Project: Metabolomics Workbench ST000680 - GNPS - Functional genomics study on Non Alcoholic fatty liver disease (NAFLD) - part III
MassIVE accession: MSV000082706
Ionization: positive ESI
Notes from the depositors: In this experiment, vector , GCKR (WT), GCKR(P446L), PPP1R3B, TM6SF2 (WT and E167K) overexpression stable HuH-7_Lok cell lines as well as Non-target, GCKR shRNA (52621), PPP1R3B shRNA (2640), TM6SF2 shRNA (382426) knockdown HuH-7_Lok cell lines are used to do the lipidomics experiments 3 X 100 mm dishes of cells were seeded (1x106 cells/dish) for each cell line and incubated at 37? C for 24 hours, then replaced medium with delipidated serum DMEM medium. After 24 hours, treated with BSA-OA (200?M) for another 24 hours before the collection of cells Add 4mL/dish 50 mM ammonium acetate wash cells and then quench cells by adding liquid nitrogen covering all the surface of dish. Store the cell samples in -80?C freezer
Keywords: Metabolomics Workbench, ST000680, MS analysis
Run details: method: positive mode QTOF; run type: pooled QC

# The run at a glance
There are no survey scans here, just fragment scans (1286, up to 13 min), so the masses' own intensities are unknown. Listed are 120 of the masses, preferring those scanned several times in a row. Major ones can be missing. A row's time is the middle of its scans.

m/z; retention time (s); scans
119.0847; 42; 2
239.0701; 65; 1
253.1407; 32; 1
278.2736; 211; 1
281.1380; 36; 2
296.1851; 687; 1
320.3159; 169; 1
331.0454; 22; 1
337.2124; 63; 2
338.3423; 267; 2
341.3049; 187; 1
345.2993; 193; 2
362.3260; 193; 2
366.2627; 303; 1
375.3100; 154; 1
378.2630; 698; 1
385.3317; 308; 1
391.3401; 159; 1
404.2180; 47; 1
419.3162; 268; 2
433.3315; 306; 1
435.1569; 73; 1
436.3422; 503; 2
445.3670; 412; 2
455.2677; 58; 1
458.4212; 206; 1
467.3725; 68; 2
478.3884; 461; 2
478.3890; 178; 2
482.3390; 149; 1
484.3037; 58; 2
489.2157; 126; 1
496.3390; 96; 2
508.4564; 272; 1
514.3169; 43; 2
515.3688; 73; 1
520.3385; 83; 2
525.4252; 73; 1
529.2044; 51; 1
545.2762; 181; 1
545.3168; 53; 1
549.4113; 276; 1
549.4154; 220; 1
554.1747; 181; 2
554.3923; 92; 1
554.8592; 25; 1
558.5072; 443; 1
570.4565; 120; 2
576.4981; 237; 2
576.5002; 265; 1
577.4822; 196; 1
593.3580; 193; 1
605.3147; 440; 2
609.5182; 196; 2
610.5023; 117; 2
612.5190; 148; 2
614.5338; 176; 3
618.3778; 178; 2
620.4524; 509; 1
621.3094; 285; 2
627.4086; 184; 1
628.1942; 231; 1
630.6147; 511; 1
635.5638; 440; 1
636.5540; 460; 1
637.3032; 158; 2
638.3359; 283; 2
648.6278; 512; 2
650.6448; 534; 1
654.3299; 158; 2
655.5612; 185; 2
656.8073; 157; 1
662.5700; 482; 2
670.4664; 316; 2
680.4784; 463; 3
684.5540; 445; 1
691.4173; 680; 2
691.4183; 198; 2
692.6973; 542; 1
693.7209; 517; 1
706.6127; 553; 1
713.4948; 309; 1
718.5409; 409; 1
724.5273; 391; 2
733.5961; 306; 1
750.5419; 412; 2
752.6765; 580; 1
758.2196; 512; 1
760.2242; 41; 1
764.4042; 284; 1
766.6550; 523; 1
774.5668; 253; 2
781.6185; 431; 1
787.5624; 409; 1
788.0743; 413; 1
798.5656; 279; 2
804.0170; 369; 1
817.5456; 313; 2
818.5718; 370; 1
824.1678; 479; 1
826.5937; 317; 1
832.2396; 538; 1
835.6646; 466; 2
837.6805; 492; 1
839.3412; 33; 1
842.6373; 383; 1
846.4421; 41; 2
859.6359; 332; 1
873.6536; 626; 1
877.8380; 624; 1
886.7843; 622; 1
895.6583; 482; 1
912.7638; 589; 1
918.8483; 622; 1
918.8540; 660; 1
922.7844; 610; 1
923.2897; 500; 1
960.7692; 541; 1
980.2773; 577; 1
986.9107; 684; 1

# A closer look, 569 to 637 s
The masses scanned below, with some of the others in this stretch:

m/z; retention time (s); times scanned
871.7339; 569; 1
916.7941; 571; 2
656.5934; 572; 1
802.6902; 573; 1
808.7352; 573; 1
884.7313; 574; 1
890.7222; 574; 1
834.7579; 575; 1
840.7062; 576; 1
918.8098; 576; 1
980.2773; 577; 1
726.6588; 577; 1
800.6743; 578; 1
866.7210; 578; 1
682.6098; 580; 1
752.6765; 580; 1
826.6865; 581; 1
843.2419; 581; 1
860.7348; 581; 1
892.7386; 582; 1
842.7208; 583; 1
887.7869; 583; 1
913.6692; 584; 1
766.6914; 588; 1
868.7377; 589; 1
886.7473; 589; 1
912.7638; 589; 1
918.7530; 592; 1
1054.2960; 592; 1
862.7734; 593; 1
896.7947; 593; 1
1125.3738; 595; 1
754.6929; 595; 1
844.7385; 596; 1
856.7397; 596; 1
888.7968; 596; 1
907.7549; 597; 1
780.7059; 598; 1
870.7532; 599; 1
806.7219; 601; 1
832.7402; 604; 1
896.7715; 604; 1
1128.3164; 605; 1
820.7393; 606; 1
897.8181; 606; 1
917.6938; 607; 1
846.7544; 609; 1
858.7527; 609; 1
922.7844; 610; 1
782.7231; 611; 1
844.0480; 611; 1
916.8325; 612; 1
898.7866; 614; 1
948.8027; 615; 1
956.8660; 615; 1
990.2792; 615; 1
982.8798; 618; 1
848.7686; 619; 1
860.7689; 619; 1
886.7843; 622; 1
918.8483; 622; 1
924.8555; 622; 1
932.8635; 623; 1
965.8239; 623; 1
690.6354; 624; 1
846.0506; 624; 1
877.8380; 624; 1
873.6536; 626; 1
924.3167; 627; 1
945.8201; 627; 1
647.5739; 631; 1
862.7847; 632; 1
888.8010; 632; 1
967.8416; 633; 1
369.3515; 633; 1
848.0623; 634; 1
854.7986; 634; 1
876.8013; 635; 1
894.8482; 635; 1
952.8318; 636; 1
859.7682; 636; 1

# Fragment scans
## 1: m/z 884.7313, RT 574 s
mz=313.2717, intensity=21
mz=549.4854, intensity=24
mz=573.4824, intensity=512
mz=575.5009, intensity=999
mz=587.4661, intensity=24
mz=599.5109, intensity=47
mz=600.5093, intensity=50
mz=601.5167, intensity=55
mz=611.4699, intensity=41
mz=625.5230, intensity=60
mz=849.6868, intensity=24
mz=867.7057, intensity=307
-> Ion formula probably C55H98NO7+.
Peak formulas, by exact mass: m/z 867.7057 C55H95O7+ loss of NH3; m/z 611.4699 C39H63O5+; m/z 601.5167 C39H69O4+; m/z 575.5009 C37H67O4+

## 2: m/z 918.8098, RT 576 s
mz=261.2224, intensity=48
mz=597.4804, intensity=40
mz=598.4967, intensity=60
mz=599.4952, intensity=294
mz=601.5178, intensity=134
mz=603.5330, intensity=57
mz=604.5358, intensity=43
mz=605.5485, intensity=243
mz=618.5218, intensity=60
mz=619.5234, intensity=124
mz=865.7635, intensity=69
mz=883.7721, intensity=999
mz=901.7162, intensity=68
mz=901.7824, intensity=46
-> Ion formula probably C57H108NO7+.
Peak formulas, by exact mass: m/z 901.7824 C57H105O7+ loss of NH3; m/z 883.7721 C57H103O6+ loss of H2O + NH3; m/z 865.7635 C57H101O5+ loss of 2 H2O + NH3; m/z 605.5485 C39H73O4+; m/z 603.5330 C39H71O4+; m/z 601.5178 C39H69O4+; m/z 261.2224 C18H29O+

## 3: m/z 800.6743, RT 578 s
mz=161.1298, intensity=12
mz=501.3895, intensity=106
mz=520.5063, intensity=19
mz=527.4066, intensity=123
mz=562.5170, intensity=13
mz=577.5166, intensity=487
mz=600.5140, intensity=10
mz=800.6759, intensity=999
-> Ion formula probably C50H90NO6+.
Peak formulas, by exact mass: m/z 800.6759 C50H90NO6+ (precursor); m/z 577.5166 C37H69O4+; m/z 527.4066 C34H55O4+

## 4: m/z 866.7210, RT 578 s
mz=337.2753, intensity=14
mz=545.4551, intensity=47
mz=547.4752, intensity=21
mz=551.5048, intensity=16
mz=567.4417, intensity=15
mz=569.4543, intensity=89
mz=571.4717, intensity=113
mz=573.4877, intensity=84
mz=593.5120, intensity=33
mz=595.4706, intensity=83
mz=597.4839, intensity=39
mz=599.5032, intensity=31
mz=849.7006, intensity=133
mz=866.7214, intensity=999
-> triacylglycerol; TG 52:7; C55H92O6; [M+NH4]+.
Peak formulas, by exact mass: m/z 866.7214 C55H96NO6+ (precursor); m/z 849.7006 C55H93O6+ loss of NH3; m/z 599.5032 C39H67O4+; m/z 595.4706 C39H63O4+; m/z 593.5120 C37H69O5+; m/z 573.4877 C37H65O4+; m/z 571.4717 C37H63O4+; m/z 569.4543 C37H61O4+; m/z 567.4417 C37H59O4+; m/z 551.5048 C35H67O4+; m/z 547.4752 C38H61NO+•; m/z 545.4551 C35H61O4+; m/z 337.2753 C21H37O3+

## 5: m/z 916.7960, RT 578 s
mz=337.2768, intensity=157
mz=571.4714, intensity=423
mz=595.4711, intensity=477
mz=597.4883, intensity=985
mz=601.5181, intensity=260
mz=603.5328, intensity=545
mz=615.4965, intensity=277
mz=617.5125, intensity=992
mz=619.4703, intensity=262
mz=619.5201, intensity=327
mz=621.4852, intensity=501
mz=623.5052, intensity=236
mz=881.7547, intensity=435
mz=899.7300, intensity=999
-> Ion formula C57H106NO7+; adduct and structure open.

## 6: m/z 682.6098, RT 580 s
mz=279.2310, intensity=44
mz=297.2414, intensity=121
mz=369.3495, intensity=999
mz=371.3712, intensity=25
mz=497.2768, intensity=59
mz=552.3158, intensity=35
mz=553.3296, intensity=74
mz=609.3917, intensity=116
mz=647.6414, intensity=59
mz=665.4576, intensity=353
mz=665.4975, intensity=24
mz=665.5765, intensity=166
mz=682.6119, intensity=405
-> Likely the lipid CE 18:2;O (C45H76O3, [M+NH4]+). This scan alone may not settle the call. Confidence 0.78.
Peak formulas, by exact mass: m/z 682.6119 C45H80NO3+ (precursor); m/z 369.3495 C27H45+; m/z 297.2414 C18H33O3+; m/z 279.2310 C18H31O2+

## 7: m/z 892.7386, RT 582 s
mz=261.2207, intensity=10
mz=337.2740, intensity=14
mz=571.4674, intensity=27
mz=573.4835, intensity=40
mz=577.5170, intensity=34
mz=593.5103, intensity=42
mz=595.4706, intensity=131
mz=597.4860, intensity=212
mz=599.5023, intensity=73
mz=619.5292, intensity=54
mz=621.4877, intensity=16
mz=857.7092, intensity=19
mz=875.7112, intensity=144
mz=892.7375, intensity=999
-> Lipid: TG 54:8 (C57H94O6, [M+NH4]+).
Peak formulas, by exact mass: m/z 892.7375 C57H98NO6+ (precursor); m/z 875.7112 C57H95O6+ loss of NH3; m/z 621.4877 C41H65O4+; m/z 619.5292 C39H71O5+; m/z 599.5023 C39H67O4+; m/z 597.4860 C39H65O4+; m/z 595.4706 C39H63O4+; m/z 577.5170 C37H69O4+; m/z 337.2740 C21H37O3+; m/z 261.2207 C18H29O+

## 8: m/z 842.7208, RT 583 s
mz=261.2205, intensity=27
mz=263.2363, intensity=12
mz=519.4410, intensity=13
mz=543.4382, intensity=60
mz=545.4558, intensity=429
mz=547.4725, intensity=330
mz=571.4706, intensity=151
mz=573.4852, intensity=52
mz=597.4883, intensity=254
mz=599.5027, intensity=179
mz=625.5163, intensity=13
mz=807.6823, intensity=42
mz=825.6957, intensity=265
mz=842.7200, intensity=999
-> Lipid: TG 50:5 (C53H92O6, [M+NH4]+). Sum composition; the individual chains are not resolved.
Peak formulas, by exact mass: m/z 842.7200 C53H96NO6+ (precursor); m/z 825.6957 C53H93O6+ loss of NH3; m/z 807.6823 C53H91O5+ loss of H2O + NH3; m/z 599.5027 C39H67O4+; m/z 597.4883 C39H65O4+; m/z 573.4852 C37H65O4+; m/z 571.4706 C37H63O4+; m/z 547.4725 C35H63O4+; m/z 545.4558 C35H61O4+; m/z 543.4382 C35H59O4+; m/z 261.2205 C18H29O+

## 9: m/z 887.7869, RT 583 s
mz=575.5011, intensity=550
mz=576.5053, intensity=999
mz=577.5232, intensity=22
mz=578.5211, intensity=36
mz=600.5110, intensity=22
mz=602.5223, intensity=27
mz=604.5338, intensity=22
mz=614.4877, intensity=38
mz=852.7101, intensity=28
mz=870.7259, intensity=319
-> Ion formula C56H104NO6+; adduct and structure open. The selected precursor is its M+1 isotope peak.

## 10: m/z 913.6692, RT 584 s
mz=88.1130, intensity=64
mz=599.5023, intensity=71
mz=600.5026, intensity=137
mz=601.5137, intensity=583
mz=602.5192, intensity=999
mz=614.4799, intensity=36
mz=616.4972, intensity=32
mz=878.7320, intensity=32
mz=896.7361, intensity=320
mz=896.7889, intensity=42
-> Appears at about the same time as scan 7, and the two masses fit one molecule, C57H94O6, as [M+NH4]+ there and [M+K]+ here. That would make the ion C57H94KO6+.
Peak formulas, by exact mass: m/z 602.5192 C41H71K+•; m/z 601.5137 C41H70K+; m/z 600.5026 C41H69K+•; m/z 599.5023 C39H67O4+

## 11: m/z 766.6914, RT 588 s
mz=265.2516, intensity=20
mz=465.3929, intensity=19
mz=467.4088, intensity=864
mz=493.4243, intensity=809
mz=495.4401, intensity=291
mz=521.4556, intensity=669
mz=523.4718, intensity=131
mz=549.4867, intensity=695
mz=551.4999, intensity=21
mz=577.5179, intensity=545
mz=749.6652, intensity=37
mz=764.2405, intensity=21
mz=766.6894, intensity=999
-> Level 3: TG 44:1 | C47H88O6 | [M+NH4]+.
Peak formulas, by exact mass: m/z 766.6894 C47H92NO6+ (precursor); m/z 749.6652 C47H89O6+ loss of NH3; m/z 577.5179 C37H69O4+ loss of C10H23NO2; m/z 549.4867 C35H65O4+; m/z 523.4718 C33H63O4+; m/z 521.4556 C33H61O4+; m/z 495.4401 C31H59O4+; m/z 493.4243 C31H57O4+; m/z 467.4088 C29H55O4+

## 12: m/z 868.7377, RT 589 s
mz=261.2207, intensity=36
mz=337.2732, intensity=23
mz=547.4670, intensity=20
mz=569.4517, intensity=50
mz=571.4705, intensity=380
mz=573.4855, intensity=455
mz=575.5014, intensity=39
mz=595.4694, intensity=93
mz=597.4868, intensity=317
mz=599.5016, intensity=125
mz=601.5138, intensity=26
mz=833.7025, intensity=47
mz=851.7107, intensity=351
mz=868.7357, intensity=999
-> [M+NH4]+ of TG 52:6, C55H94O6 (rule-based lipid annotation).
Peak formulas, by exact mass: m/z 868.7357 C55H98NO6+ (precursor); m/z 851.7107 C55H95O6+ loss of NH3; m/z 833.7025 C55H93O5+ loss of H2O + NH3; m/z 599.5016 C39H67O4+; m/z 597.4868 C39H65O4+; m/z 595.4694 C39H63O4+; m/z 575.5014 C37H67O4+; m/z 573.4855 C37H65O4+; m/z 571.4705 C37H63O4+; m/z 337.2732 C21H37O3+; m/z 261.2207 C18H29O+

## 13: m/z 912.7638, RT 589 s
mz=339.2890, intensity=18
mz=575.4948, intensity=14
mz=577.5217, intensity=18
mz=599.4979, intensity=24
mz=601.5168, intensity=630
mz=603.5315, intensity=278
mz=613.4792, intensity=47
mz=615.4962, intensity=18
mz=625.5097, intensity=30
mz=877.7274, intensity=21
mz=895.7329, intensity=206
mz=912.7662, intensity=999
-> Ion formula probably C57H102NO7+.
Peak formulas, by exact mass: m/z 912.7662 C57H102NO7+ (precursor); m/z 613.4792 C39H65O5+; m/z 603.5315 C39H71O4+; m/z 601.5168 C39H69O4+

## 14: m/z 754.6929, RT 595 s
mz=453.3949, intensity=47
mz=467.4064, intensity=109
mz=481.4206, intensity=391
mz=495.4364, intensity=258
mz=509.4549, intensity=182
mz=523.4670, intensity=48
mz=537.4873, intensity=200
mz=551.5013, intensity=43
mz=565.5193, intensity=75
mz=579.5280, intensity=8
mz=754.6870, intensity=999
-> [M+NH4]+ of TG 43:0, C46H88O6 (rule-based lipid annotation). Only the total of carbons and double bonds is known.
Peak formulas, by exact mass: m/z 754.6870 C46H92NO6+ (precursor); m/z 565.5193 C36H69O4+ loss of C10H23NO2; m/z 551.5013 C35H67O4+; m/z 537.4873 C34H65O4+; m/z 509.4549 C32H61O4+; m/z 453.3949 C28H53O4+

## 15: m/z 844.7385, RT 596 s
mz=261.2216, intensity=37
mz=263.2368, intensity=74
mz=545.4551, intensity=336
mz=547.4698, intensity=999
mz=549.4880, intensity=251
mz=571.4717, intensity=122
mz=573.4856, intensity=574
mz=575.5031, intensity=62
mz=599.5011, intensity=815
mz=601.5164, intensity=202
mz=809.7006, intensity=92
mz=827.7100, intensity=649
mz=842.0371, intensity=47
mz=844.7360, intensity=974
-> triacylglycerol; TG 50:4; C53H94O6; [M+NH4]+. Only the total of carbons and double bonds is known.
Peak formulas, by exact mass: m/z 844.7360 C53H98NO6+ (precursor); m/z 827.7100 C53H95O6+ loss of NH3; m/z 809.7006 C53H93O5+ loss of H2O + NH3; m/z 601.5164 C39H69O4+; m/z 599.5011 C39H67O4+; m/z 575.5031 C37H67O4+; m/z 573.4856 C37H65O4+; m/z 571.4717 C37H63O4+; m/z 549.4880 C35H65O4+; m/z 547.4698 C35H63O4+; m/z 545.4551 C35H61O4+; m/z 263.2368 C18H31O+

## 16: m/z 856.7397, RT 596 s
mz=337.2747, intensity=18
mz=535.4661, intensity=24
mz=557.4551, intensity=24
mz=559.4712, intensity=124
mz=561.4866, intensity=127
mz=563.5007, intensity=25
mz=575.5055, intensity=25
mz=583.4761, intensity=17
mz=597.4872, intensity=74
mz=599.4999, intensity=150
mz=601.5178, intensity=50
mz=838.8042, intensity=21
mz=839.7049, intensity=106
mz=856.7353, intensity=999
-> Lipid: TG 51:5 (C54H94O6, [M+NH4]+).
Peak formulas, by exact mass: m/z 856.7353 C54H98NO6+ (precursor); m/z 601.5178 C39H69O4+; m/z 597.4872 C39H65O4+; m/z 575.5055 C37H67O4+; m/z 563.5007 C36H67O4+; m/z 561.4866 C36H65O4+; m/z 559.4712 C36H63O4+; m/z 557.4551 C36H61O4+; m/z 337.2747 C21H37O3+

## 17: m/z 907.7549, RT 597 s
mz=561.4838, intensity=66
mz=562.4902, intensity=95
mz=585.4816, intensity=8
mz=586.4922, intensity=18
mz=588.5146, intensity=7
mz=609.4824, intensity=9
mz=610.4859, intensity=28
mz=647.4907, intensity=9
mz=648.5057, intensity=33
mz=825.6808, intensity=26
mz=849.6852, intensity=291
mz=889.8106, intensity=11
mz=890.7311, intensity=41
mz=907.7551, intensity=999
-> Ion formula probably C58H100NO6+. Confidence 0.83. Class: Glycerolipids. The selected precursor is its M+1 isotope peak.

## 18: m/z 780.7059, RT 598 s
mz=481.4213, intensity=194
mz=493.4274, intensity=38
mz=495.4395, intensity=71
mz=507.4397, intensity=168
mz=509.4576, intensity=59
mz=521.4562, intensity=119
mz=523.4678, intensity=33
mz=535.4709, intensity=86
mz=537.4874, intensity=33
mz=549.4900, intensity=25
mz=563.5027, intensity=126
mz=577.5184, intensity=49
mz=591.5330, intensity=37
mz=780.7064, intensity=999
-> Level 3: TG 45:1 | C48H90O6 | [M+NH4]+.
Peak formulas, by exact mass: m/z 780.7064 C48H94NO6+ (precursor); m/z 591.5330 C38H71O4+ loss of C10H23NO2; m/z 577.5184 C37H69O4+; m/z 563.5027 C36H67O4+; m/z 549.4900 C35H65O4+; m/z 537.4874 C34H65O4+; m/z 535.4709 C34H63O4+; m/z 521.4562 C33H61O4+; m/z 509.4576 C32H61O4+; m/z 507.4397 C32H59O4+; m/z 495.4395 C31H59O4+; m/z 493.4274 C31H57O4+

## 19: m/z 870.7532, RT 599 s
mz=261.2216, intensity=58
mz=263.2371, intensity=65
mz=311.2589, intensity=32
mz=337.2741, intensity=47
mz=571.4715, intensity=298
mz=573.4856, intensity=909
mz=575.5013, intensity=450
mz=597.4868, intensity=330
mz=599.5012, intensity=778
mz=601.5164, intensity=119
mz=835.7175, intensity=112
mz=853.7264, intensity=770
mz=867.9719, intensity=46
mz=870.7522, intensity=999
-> Level 3: TG 52:5 | C55H96O6 | [M+NH4]+. Only the total of carbons and double bonds is known.
Peak formulas, by exact mass: m/z 870.7522 C55H100NO6+ (precursor); m/z 853.7264 C55H97O6+ loss of NH3; m/z 835.7175 C55H95O5+ loss of H2O + NH3; m/z 601.5164 C39H69O4+; m/z 599.5012 C39H67O4+; m/z 597.4868 C39H65O4+; m/z 575.5013 C37H67O4+; m/z 573.4856 C37H65O4+; m/z 571.4715 C37H63O4+; m/z 337.2741 C21H37O3+; m/z 263.2371 C18H31O+; m/z 261.2216 C18H29O+

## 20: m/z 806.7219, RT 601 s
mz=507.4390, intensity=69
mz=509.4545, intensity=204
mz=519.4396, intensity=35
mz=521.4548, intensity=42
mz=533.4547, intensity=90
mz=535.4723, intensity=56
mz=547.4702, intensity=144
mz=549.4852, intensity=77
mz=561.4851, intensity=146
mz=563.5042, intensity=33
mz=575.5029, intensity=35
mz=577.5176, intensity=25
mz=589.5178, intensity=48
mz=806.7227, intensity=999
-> triacylglycerol; TG 47:2; C50H92O6; [M+NH4]+.
Peak formulas, by exact mass: m/z 806.7227 C50H96NO6+ (precursor); m/z 589.5178 C38H69O4+; m/z 577.5176 C37H69O4+; m/z 575.5029 C37H67O4+; m/z 563.5042 C36H67O4+; m/z 561.4851 C36H65O4+; m/z 549.4852 C35H65O4+; m/z 547.4702 C35H63O4+; m/z 535.4723 C34H63O4+; m/z 533.4547 C34H61O4+; m/z 521.4548 C33H61O4+; m/z 519.4396 C33H59O4+; m/z 509.4545 C32H61O4+; m/z 507.4390 C32H59O4+

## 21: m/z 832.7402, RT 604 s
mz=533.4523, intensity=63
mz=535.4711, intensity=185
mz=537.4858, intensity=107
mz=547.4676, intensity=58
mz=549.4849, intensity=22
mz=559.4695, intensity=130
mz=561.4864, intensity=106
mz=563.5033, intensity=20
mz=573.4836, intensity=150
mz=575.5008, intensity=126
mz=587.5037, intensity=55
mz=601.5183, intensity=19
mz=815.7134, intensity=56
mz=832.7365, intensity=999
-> [M+NH4]+ of TG 49:3, C52H94O6 (rule-based lipid annotation).
Peak formulas, by exact mass: m/z 832.7365 C52H98NO6+ (precursor); m/z 815.7134 C52H95O6+ loss of NH3; m/z 601.5183 C39H69O4+; m/z 587.5037 C38H67O4+; m/z 575.5008 C37H67O4+; m/z 563.5033 C36H67O4+; m/z 561.4864 C36H65O4+; m/z 559.4695 C36H63O4+; m/z 549.4849 C35H65O4+; m/z 537.4858 C34H65O4+; m/z 535.4711 C34H63O4+

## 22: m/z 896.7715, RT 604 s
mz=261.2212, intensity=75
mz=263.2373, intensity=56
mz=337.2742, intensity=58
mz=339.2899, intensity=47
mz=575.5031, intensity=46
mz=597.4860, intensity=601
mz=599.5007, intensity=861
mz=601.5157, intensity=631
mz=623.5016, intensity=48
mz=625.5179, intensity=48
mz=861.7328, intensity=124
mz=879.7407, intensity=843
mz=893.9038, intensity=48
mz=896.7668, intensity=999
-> triacylglycerol; TG 54:6; C57H98O6; [M+NH4]+.
Peak formulas, by exact mass: m/z 896.7668 C57H102NO6+ (precursor); m/z 879.7407 C57H99O6+ loss of NH3; m/z 861.7328 C57H97O5+ loss of H2O + NH3; m/z 625.5179 C41H69O4+; m/z 623.5016 C41H67O4+; m/z 601.5157 C39H69O4+; m/z 599.5007 C39H67O4+; m/z 597.4860 C39H65O4+; m/z 575.5031 C37H67O4+; m/z 339.2899 C21H39O3+; m/z 337.2742 C21H37O3+; m/z 263.2373 C18H31O+; m/z 261.2212 C18H29O+

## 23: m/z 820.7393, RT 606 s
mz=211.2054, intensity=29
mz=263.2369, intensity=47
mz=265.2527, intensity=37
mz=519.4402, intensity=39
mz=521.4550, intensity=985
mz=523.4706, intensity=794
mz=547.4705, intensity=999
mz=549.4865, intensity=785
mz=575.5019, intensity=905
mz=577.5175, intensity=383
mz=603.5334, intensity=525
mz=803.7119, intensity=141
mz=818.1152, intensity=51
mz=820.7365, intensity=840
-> triacylglycerol; TG 48:2; C51H94O6; [M+NH4]+.
Peak formulas, by exact mass: m/z 820.7365 C51H98NO6+ (precursor); m/z 803.7119 C51H95O6+ loss of NH3; m/z 603.5334 C39H71O4+; m/z 577.5175 C37H69O4+; m/z 575.5019 C37H67O4+; m/z 549.4865 C35H65O4+; m/z 547.4705 C35H63O4+; m/z 523.4706 C33H63O4+; m/z 521.4550 C33H61O4+; m/z 263.2369 C18H31O+

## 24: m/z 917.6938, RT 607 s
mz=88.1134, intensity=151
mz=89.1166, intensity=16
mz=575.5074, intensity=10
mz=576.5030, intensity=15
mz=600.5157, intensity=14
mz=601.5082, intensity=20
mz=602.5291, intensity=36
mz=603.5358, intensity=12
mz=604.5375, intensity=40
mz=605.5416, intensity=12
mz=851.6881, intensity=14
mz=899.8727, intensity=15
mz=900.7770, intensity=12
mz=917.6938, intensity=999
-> Ion formula probably C57H98KO6+. Another ion of the same compound would help confirm this.

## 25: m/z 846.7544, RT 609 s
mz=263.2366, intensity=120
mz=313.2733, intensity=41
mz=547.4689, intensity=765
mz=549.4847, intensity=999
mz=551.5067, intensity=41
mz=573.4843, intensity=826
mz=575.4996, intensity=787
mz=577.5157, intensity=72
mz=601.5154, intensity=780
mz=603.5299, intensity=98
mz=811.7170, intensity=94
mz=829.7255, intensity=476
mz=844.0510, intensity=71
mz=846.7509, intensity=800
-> Lipid: TG 50:3 (C53H96O6, [M+NH4]+).
Peak formulas, by exact mass: m/z 846.7509 C53H100NO6+ (precursor); m/z 829.7255 C53H97O6+ loss of NH3; m/z 811.7170 C53H95O5+ loss of H2O + NH3; m/z 577.5157 C37H69O4+; m/z 549.4847 C35H65O4+; m/z 313.2733 C19H37O3+; m/z 263.2366 C18H31O+

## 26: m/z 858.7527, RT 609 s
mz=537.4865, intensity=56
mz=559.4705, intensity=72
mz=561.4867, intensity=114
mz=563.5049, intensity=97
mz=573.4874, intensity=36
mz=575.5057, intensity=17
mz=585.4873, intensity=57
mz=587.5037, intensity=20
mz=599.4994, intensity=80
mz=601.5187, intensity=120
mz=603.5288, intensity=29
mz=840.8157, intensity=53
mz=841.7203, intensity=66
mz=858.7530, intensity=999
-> Level 3: TG 51:4 | C54H96O6 | [M+NH4]+.
Peak formulas, by exact mass: m/z 858.7530 C54H100NO6+ (precursor); m/z 601.5187 C39H69O4+; m/z 587.5037 C38H67O4+; m/z 585.4873 C38H65O4+; m/z 575.5057 C37H67O4+; m/z 573.4874 C37H65O4+; m/z 563.5049 C36H67O4+; m/z 561.4867 C36H65O4+; m/z 559.4705 C36H63O4+; m/z 537.4865 C34H65O4+

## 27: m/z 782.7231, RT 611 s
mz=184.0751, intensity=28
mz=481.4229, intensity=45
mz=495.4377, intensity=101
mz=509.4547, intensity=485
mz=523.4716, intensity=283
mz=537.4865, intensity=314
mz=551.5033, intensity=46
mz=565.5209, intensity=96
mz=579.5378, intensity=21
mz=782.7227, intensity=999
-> Lipid: TG 45:0 (C48H92O6, [M+NH4]+).
Peak formulas, by exact mass: m/z 782.7227 C48H96NO6+ (precursor); m/z 579.5378 C37H71O4+; m/z 565.5209 C36H69O4+; m/z 551.5033 C35H67O4+; m/z 537.4865 C34H65O4+; m/z 523.4716 C33H63O4+; m/z 509.4547 C32H61O4+; m/z 481.4229 C30H57O4+

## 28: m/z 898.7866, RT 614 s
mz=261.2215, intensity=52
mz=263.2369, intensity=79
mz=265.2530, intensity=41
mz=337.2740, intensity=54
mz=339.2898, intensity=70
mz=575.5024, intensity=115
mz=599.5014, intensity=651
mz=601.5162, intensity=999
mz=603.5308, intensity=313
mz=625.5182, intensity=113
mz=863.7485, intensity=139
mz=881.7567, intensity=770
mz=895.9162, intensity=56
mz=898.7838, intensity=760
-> Level 3: TG 54:5 | C57H100O6 | [M+NH4]+. Only the total of carbons and double bonds is known.
Peak formulas, by exact mass: m/z 898.7838 C57H104NO6+ (precursor); m/z 881.7567 C57H101O6+ loss of NH3; m/z 863.7485 C57H99O5+ loss of H2O + NH3; m/z 625.5182 C41H69O4+; m/z 601.5162 C39H69O4+; m/z 599.5014 C39H67O4+; m/z 575.5024 C37H67O4+; m/z 339.2898 C21H39O3+; m/z 337.2740 C21H37O3+; m/z 265.2530 C18H33O+; m/z 263.2369 C18H31O+; m/z 261.2215 C18H29O+

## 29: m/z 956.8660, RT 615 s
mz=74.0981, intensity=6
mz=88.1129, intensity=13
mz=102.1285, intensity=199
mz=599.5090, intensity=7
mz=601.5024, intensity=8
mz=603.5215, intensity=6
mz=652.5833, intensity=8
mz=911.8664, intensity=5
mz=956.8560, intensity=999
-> Ion formula probably C61H114NO6+. This scan alone may not settle the call. Confidence 0.78.

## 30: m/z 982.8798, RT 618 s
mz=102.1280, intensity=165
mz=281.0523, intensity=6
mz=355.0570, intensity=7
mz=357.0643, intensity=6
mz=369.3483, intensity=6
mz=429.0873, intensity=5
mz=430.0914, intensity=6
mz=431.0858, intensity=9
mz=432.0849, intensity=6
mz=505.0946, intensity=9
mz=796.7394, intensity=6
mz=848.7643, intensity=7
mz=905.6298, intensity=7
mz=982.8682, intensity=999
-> Ion formula probably C63H116NO6+. This scan alone may not settle the call. Confidence 0.78.

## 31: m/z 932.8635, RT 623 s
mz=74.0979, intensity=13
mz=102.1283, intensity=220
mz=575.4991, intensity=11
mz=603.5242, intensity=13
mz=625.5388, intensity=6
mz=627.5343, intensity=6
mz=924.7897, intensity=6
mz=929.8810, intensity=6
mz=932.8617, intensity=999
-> Ion formula probably C59H114NO6+. This scan alone may not settle the call. Confidence 0.79.

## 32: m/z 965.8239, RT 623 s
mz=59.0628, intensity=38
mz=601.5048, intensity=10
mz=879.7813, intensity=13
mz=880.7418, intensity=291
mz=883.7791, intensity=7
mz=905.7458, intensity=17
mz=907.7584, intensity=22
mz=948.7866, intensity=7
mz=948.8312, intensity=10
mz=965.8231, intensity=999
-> Ion formula probably C61H109N2O6+. Another ion of the same compound would help confirm this.

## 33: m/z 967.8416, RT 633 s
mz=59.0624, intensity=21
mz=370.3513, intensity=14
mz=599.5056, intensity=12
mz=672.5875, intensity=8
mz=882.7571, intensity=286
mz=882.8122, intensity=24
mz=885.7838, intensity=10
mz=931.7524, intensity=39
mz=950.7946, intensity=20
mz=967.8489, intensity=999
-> Ion formula C61H111N2O6+; adduct and structure open. Another ion of the same compound would help confirm this.

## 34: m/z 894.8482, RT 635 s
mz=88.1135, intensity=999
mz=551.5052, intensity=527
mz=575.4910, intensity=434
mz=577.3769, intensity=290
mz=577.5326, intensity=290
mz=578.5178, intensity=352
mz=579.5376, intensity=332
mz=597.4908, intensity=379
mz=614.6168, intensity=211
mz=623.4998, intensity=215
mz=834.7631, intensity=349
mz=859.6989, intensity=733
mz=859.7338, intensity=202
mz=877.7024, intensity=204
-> Ion formula probably C56H112NO6+.

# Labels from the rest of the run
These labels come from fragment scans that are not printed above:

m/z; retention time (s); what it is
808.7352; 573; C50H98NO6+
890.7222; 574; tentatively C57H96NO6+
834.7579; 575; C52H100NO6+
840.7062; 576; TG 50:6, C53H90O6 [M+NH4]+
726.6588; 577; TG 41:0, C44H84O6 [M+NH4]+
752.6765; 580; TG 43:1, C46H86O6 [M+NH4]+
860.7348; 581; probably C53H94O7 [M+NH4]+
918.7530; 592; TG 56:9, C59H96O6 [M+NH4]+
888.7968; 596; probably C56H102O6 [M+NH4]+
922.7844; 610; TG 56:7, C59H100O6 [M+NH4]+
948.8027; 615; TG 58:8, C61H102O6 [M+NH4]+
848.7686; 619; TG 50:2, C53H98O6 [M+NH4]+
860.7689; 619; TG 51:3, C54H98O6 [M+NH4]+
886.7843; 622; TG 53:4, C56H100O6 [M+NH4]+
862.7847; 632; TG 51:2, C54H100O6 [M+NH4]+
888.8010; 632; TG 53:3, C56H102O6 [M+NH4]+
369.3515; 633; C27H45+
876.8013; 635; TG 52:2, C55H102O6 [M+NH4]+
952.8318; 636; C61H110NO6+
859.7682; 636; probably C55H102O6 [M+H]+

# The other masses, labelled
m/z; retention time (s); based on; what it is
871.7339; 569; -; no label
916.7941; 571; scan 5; probably C57H106NO7+
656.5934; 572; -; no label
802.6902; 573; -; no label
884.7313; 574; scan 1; tentatively C55H98NO7+
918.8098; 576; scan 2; tentatively C57H108NO7+
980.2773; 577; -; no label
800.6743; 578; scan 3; tentatively C50H90NO6+
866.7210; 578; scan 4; TG 52:7, C55H92O6 [M+NH4]+
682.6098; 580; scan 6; likely CE 18:2;O, C45H76O3 [M+NH4]+
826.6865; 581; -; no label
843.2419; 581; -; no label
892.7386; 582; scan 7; TG 54:8, C57H94O6 [M+NH4]+
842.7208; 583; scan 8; TG 50:5, C53H92O6 [M+NH4]+
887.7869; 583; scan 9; perhaps an isotope peak of C56H104NO6+
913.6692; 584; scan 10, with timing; probably [M+K]+ of the molecule that gives 892.7386 (TG 54:8)
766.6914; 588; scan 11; TG 44:1, C47H88O6 [M+NH4]+
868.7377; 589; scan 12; TG 52:6, C55H94O6 [M+NH4]+
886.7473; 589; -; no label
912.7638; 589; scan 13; tentatively C57H102NO7+
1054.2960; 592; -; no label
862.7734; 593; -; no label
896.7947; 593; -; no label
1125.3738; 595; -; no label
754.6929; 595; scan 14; TG 43:0, C46H88O6 [M+NH4]+
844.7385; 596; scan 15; TG 50:4, C53H94O6 [M+NH4]+
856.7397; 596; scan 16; TG 51:5, C54H94O6 [M+NH4]+
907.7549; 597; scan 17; perhaps an isotope peak of C58H100NO6+
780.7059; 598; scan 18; TG 45:1, C48H90O6 [M+NH4]+
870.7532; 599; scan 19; TG 52:5, C55H96O6 [M+NH4]+
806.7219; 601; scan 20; TG 47:2, C50H92O6 [M+NH4]+
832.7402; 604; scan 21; TG 49:3, C52H94O6 [M+NH4]+
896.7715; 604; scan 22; TG 54:6, C57H98O6 [M+NH4]+
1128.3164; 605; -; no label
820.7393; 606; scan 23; TG 48:2, C51H94O6 [M+NH4]+
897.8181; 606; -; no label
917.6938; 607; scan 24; tentatively C57H98KO6+
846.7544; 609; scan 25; TG 50:3, C53H96O6 [M+NH4]+
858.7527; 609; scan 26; TG 51:4, C54H96O6 [M+NH4]+
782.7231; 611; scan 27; TG 45:0, C48H92O6 [M+NH4]+
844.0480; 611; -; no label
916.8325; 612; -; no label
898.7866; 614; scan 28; TG 54:5, C57H100O6 [M+NH4]+
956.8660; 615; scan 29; tentatively C61H114NO6+
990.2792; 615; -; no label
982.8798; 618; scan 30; tentatively C63H116NO6+
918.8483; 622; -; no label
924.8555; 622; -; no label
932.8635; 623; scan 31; tentatively C59H114NO6+
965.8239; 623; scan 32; tentatively C61H109N2O6+
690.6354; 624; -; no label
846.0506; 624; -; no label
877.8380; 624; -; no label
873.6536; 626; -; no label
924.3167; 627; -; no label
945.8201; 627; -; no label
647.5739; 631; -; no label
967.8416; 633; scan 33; probably C61H111N2O6+
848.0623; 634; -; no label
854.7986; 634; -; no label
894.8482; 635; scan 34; tentatively C56H112NO6+

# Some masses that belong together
- At 582 s, 2 masses probably come from one molecule, TG 54:8 (C57H94O6): 892.7386 [M+NH4]+ and 913.6692 [M+K]+.